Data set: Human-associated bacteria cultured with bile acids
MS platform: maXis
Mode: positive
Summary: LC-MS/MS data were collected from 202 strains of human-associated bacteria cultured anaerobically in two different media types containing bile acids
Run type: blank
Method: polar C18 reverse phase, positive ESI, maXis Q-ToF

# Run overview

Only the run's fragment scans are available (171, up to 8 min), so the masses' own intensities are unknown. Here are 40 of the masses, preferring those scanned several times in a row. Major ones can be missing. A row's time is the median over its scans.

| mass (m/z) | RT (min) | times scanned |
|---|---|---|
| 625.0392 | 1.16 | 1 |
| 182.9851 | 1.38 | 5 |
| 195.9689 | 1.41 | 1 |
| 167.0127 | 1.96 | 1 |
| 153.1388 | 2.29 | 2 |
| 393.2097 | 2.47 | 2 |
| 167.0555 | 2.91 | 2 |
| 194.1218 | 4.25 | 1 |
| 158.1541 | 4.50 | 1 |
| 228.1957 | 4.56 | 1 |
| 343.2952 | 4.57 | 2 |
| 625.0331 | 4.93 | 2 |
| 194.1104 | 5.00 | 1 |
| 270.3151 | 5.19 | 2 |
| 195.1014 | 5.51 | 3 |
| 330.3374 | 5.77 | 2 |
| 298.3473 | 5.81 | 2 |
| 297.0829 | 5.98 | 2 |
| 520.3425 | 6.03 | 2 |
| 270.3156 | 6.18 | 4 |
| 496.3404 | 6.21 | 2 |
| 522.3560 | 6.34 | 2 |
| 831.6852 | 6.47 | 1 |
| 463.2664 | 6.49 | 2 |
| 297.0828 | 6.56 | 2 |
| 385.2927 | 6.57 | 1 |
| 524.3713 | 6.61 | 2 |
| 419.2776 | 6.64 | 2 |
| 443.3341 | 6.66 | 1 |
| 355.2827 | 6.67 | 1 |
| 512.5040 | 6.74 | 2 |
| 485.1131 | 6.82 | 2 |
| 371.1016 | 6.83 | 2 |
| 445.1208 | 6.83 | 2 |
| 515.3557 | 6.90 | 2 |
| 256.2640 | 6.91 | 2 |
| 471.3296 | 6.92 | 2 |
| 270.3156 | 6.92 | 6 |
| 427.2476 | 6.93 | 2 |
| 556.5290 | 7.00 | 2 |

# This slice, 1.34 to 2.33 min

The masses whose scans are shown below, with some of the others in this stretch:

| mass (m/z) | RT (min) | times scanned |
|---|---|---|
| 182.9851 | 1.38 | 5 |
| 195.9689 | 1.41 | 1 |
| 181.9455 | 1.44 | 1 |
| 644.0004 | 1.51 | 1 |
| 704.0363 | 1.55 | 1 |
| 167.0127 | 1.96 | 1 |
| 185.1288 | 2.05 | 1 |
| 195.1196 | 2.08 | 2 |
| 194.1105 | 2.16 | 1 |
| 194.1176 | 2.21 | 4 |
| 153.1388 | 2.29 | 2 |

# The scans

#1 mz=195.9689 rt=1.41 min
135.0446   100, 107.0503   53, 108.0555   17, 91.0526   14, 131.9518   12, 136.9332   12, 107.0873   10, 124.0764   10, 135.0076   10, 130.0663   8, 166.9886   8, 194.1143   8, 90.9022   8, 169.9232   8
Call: Neutral losses: CH2O2 + H2O to 131.9518.

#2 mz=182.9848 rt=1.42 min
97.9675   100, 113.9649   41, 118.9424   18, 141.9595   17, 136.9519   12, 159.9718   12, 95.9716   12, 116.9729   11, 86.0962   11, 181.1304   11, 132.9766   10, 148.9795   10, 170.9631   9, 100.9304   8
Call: Likely inorganic or metal-containing ion. (p = 0.80)

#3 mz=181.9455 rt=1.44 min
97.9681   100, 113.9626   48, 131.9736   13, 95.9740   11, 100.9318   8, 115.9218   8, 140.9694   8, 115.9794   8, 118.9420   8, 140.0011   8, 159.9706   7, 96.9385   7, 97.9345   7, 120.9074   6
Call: Likely inorganic or metal-containing ion. (p = 0.65)

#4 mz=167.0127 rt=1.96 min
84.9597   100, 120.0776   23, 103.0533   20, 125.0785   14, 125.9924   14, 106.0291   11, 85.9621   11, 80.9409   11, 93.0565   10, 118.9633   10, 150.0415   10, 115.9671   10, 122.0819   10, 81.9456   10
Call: Likely inorganic or metal-containing ion. A better scan would help confirm this. (p = 0.67)

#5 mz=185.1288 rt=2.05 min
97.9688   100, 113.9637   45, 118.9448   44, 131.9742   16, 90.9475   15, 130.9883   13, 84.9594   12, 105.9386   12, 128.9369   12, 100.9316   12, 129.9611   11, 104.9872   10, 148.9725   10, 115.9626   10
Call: Ion formula probably C9H17N2O2+. Some main peaks are unassigned, so the spectrum may be mixed.

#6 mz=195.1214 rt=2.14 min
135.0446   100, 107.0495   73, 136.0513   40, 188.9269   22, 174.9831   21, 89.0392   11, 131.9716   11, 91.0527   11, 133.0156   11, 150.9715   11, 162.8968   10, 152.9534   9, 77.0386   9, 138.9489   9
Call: Ion formula probably C11H16NO2+. The selected precursor is its M+1 isotope peak. (p = 0.90)

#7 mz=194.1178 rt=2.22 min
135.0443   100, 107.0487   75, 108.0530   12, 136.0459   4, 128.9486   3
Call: The ion is C11H16NO2+. A better scan would help confirm this. (p = 0.97).
Assigned peaks:
- 135.0443: C8H7O2+ loss of C3H9N
- 107.0487: C7H7O+ loss of C4H9NO

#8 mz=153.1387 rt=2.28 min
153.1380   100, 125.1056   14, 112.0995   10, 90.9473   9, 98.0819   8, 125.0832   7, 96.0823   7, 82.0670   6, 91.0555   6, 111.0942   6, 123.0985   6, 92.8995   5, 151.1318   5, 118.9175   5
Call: The ion is C9H17N2+.

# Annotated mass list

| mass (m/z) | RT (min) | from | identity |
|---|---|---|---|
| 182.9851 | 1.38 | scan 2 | probably an inorganic or metal-containing ion |
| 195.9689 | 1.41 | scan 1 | unknown |
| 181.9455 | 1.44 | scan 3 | probably an inorganic or metal-containing ion |
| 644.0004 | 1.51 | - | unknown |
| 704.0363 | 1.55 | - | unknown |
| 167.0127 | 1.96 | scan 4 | probably an inorganic or metal-containing ion |
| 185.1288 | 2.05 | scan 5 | tentatively C9H17N2O2+ (the spectrum may be mixed) |
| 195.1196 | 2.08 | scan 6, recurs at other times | perhaps an isotope peak of C11H16NO2+ (perhaps background, or a peak's tail) |
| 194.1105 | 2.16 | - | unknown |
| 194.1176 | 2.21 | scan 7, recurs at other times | probably C11H16NO2+ (perhaps background, or a peak's tail) |
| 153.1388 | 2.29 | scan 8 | probably C9H17N2+ |